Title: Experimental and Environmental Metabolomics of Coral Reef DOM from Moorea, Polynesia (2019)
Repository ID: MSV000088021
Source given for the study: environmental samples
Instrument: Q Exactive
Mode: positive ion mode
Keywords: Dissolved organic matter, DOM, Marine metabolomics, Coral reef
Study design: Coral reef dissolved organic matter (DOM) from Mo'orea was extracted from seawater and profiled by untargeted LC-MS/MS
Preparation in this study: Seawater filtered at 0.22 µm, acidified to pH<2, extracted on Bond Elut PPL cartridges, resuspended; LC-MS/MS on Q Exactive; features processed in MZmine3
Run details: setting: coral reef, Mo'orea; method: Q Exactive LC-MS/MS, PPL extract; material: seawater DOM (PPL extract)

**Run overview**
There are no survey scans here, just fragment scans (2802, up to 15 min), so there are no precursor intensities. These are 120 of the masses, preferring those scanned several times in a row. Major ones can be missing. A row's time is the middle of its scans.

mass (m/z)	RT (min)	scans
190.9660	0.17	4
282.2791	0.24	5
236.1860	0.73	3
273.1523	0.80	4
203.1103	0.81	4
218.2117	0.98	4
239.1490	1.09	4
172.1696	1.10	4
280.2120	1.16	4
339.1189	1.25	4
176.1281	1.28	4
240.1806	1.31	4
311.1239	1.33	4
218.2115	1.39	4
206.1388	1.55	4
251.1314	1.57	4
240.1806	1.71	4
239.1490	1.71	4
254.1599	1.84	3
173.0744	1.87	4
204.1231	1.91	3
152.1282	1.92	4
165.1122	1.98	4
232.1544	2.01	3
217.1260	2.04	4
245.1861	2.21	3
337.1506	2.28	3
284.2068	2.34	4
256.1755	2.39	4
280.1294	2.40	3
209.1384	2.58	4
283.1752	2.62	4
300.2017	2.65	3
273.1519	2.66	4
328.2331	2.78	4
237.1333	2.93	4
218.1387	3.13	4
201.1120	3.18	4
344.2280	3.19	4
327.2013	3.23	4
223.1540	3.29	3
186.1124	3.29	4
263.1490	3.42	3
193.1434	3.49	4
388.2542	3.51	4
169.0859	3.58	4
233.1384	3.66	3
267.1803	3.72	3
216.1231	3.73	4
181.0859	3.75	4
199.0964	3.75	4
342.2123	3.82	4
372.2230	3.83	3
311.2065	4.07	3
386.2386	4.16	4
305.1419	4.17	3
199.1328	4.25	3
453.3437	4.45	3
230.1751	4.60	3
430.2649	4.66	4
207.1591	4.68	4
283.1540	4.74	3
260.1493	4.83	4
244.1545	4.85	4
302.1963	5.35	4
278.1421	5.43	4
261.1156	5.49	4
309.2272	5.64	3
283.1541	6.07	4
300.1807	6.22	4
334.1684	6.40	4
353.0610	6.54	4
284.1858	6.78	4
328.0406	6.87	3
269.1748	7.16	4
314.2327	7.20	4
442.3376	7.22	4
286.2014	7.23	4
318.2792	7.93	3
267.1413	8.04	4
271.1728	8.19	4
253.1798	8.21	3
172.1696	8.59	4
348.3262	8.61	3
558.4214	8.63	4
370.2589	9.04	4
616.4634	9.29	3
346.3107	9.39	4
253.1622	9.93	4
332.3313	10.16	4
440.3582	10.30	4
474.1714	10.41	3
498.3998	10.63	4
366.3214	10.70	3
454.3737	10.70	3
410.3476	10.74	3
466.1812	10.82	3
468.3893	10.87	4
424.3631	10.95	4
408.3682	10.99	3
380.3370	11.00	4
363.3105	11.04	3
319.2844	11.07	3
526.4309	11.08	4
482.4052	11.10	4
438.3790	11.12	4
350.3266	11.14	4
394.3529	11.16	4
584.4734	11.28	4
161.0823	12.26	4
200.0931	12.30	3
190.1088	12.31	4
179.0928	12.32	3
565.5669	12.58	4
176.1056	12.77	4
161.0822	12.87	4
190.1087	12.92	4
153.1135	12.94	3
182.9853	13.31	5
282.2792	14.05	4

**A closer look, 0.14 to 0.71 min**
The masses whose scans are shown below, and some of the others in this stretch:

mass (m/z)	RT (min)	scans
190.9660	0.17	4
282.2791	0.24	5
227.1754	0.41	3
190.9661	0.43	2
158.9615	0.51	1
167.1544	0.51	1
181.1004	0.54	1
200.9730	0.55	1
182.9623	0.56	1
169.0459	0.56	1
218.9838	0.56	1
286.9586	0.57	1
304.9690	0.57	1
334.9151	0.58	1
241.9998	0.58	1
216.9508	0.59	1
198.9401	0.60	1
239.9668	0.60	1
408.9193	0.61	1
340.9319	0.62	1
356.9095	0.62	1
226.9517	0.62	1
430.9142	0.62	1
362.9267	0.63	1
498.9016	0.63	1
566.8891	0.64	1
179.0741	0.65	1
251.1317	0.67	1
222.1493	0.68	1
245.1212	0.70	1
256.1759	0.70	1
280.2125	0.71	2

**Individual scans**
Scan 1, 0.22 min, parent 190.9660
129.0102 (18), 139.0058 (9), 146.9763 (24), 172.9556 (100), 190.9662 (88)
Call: C7H5Cl2O2+; most likely C7H4Cl2O2 as [M+H]+. No structure assigned. Likely class: Benzene and substituted derivatives.
Possible structures for C7H4Cl2O2 [M+H]+ (probability): 2,4-Dichlorobenzoic acid, O=C(O)c1ccc(Cl)cc1Cl (0.30); 2,6-dichlorobenzoic acid, O=C(O)c1c(Cl)cccc1Cl (0.10); 2,5-dichlorobenzoic acid, O=C(O)c1cc(Cl)ccc1Cl (0.09); 3,4-dichlorobenzoic acid, O=C(O)c1ccc(Cl)c(Cl)c1 (0.05); 2,3-dichlorobenzoic acid, O=C(O)c1cccc(Cl)c1Cl (0.05); something else (0.41)
Annotated peaks: m/z 190.9662 C7H5Cl2O2+ (precursor); m/z 172.9556 C7H3Cl2O+ (H2O lost); m/z 146.9763 C6H5Cl2+ (CO2 lost)

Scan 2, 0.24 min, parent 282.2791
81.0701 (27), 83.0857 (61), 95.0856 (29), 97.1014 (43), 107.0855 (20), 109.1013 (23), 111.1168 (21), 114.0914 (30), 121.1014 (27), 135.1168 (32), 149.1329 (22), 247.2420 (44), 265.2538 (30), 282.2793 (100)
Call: Tentatively the lipid FA 18:1 amide (C18H35NO, [M+H]+).
Annotated peaks: m/z 282.2793 C18H36NO+ (precursor); m/z 247.2420 C18H31+ (H2O + NH3 lost); m/z 149.1329 C11H17+; m/z 135.1168 C10H15+; m/z 121.1014 C9H13+; m/z 114.0914 C6H12NO+; m/z 111.1168 C8H15+; m/z 109.1013 C8H13+; m/z 107.0855 C8H11+; m/z 97.1014 C7H13+; m/z 95.0856 C7H11+; m/z 83.0857 C6H11+; m/z 81.0701 C6H9+

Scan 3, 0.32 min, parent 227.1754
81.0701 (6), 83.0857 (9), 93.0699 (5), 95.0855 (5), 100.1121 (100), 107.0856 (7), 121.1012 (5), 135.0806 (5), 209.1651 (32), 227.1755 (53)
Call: Composition C12H23N2O2+; not identified further.
Annotated peaks: m/z 227.1755 C12H23N2O2+ (precursor); m/z 209.1651 C12H21N2O+ (H2O lost); m/z 135.0806 C9H11O+; m/z 121.1012 C9H13+; m/z 107.0856 C8H11+; m/z 100.1121 C6H14N+; m/z 95.0855 C7H11+; m/z 93.0699 C7H9+; m/z 83.0857 C6H11+; m/z 81.0701 C6H9+

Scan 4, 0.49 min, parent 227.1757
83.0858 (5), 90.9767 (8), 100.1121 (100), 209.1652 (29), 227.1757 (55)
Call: Composition C12H23N2O2+; not identified further.
Annotated peaks: m/z 227.1757 C12H23N2O2+ (precursor); m/z 209.1652 C12H21N2O+ (H2O lost); m/z 100.1121 C6H14N+; m/z 83.0858 C6H11+

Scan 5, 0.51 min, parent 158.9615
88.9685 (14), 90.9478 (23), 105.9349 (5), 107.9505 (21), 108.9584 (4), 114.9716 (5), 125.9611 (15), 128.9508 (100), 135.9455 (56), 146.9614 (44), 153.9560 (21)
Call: Likely salt cluster ion.

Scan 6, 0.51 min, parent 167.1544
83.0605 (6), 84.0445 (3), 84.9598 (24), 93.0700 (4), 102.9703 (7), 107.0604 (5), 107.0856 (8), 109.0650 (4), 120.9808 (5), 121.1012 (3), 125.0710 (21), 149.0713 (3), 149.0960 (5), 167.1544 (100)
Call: Best ion formula, uncertain: C10H19N2+. The call may need more than this one scan.

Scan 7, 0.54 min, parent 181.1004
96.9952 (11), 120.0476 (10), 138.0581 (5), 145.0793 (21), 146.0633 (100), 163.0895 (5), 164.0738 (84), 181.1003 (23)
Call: C6H17N2O2S+; most likely C6H16N2O2S as [M+H]+. No structure assigned.
Annotated peaks: m/z 181.1003 C6H17N2O2S+ (precursor); m/z 164.0738 C6H14NO2S+ (NH3 lost); m/z 163.0895 C6H15N2OS+ (H2O lost); m/z 146.0633 C6H12NOS+ (H2O + NH3 lost); m/z 145.0793 C6H13N2S+ (2 H2O lost); m/z 138.0581 C4H12NO2S+ (C2H5N lost); m/z 120.0476 C4H10NOS+ (C2H7NO lost)

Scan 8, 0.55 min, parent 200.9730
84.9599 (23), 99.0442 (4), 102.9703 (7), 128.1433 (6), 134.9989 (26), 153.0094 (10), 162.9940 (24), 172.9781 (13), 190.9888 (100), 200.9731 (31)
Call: Likely calcium adduct ion: CaC8H3NO3+.

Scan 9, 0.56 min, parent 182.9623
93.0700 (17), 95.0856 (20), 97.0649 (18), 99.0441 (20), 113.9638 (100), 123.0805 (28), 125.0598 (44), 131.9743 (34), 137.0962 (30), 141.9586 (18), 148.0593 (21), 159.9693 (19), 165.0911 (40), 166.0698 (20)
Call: Likely inorganic or metal-containing ion. A better scan would help confirm this.

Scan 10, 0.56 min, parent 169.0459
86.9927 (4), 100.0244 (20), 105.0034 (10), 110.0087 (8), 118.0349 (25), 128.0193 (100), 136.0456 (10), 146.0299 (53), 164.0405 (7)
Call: Likely magnesium adduct ion: MgC5H9N2O3+.

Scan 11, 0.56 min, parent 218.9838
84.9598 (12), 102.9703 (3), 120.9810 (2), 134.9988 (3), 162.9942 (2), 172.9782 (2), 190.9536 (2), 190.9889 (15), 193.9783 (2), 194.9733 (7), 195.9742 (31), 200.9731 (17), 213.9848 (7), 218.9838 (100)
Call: Likely inorganic or metal-containing ion.

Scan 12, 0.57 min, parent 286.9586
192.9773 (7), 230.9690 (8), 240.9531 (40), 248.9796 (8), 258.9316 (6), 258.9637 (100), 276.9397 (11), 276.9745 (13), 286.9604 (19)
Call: Likely inorganic or metal-containing ion.

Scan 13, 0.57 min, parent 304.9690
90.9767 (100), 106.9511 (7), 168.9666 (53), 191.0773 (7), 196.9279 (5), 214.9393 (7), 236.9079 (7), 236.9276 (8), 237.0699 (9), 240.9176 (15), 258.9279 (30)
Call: Likely inorganic or metal-containing ion.

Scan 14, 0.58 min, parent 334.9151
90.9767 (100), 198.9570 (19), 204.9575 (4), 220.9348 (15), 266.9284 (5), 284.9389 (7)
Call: Likely inorganic or metal-containing ion.

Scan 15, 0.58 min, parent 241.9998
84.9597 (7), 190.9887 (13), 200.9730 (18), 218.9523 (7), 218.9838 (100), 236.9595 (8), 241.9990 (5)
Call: Likely inorganic or metal-containing ion.

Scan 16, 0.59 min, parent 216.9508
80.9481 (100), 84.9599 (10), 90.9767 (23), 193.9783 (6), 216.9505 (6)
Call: Likely inorganic or metal-containing ion.

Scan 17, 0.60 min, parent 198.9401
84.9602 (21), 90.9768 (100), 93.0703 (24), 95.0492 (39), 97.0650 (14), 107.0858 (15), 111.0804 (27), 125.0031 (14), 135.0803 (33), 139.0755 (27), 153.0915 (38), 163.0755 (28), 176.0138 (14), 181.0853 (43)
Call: Likely inorganic or metal-containing ion. A better scan would help confirm this.

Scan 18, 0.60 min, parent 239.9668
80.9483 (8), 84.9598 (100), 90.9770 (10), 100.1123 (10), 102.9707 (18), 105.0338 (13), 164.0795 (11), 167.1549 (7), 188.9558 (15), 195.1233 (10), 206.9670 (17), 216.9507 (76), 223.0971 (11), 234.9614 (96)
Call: Likely inorganic or metal-containing ion.

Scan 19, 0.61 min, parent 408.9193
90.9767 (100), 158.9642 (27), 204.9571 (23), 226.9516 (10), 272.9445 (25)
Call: Likely inorganic or metal-containing ion.

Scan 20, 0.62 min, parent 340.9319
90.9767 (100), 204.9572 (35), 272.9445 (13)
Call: Likely inorganic or metal-containing ion.

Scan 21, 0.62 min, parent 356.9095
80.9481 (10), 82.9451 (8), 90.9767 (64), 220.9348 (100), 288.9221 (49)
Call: Likely inorganic or metal-containing ion. A better scan would help confirm this.

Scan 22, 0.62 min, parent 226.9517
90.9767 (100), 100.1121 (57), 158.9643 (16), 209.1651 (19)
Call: Likely salt cluster ion. A better scan would help confirm this.

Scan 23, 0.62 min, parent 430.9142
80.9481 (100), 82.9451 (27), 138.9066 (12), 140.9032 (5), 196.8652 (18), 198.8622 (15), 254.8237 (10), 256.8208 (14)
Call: Likely salt cluster ion.

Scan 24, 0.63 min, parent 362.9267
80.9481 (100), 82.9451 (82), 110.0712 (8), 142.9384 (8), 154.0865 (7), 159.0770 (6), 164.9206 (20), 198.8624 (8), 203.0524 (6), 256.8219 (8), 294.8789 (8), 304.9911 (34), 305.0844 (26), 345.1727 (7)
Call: Likely salt cluster ion.

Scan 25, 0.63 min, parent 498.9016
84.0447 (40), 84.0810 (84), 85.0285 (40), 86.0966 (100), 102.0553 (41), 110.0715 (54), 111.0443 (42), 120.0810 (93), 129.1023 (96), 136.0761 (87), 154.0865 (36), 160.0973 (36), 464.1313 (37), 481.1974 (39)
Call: Likely salt cluster ion. A better scan would help confirm this.

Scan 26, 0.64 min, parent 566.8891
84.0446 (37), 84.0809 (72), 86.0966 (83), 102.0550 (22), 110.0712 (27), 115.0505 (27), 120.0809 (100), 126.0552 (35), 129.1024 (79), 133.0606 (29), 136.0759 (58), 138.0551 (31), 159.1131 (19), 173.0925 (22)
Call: Likely salt cluster ion. A better scan would help confirm this.

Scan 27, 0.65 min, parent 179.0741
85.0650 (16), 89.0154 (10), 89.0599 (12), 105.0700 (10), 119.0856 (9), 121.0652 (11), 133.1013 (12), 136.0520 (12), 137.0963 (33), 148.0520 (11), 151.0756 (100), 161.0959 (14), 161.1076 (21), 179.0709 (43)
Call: Low-mass fragments fit 89.0599 C4H9O2+, 85.0650 C5H9O+.

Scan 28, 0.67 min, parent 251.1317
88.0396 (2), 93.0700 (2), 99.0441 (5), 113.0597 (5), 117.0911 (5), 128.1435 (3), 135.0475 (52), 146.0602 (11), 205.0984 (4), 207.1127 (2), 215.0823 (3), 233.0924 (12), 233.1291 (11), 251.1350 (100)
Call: Low-mass fragments fit 117.0911 C6H13O2+.

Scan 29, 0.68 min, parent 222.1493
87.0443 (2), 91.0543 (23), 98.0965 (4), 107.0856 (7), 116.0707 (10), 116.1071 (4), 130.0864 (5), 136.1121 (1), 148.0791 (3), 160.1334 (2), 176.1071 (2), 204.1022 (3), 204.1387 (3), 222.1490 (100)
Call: Composition C13H20NO2+; not identified further.
Annotated peaks: m/z 222.1490 C13H20NO2+ (precursor); m/z 204.1387 C13H18NO+ (H2O lost); m/z 176.1071 C11H14NO+ (C2H6O lost); m/z 136.1121 C9H14N+ (C4H6O2 lost); m/z 130.0864 C6H12NO2+ (C7H8 lost); m/z 116.1071 C6H14NO+; m/z 116.0707 C5H10NO2+; m/z 107.0856 C8H11+; m/z 98.0965 C6H12N+; m/z 91.0543 C7H7+; m/z 87.0443 C4H7O2+

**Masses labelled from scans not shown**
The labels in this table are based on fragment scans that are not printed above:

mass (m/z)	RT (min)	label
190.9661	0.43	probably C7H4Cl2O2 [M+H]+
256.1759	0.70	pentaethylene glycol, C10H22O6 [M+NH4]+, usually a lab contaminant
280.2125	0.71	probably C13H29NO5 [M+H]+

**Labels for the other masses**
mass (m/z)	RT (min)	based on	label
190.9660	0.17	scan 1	probably C7H4Cl2O2 [M+H]+
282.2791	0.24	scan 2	tentatively FA 18:1 amide, C18H35NO [M+H]+, usually a lab contaminant
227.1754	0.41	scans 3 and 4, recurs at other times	C12H23N2O2+ (perhaps background, or a peak's tail)
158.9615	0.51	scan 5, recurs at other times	probably a salt cluster ion (perhaps background, or a peak's tail)
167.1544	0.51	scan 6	tentatively C10H19N2+
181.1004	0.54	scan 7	probably C6H16N2O2S [M+H]+
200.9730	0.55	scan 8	probably a calcium adduct ion
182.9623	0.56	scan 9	probably an inorganic or metal-containing ion
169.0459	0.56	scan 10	probably a magnesium adduct ion
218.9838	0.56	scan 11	probably an inorganic or metal-containing ion
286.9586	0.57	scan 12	probably an inorganic or metal-containing ion
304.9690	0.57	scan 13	probably an inorganic or metal-containing ion
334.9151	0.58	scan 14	probably an inorganic or metal-containing ion
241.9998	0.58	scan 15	probably an inorganic or metal-containing ion
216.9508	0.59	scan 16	probably an inorganic or metal-containing ion
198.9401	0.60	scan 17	probably an inorganic or metal-containing ion
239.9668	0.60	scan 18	probably an inorganic or metal-containing ion
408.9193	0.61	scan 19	probably an inorganic or metal-containing ion
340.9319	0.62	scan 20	probably an inorganic or metal-containing ion
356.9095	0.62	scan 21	probably an inorganic or metal-containing ion
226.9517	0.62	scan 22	probably a salt cluster ion
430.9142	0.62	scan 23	probably a salt cluster ion
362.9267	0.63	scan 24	probably a salt cluster ion
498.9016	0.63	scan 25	probably a salt cluster ion
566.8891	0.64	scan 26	probably a salt cluster ion
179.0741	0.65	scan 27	unassigned
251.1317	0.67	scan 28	unassigned
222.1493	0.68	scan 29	C13H20NO2+
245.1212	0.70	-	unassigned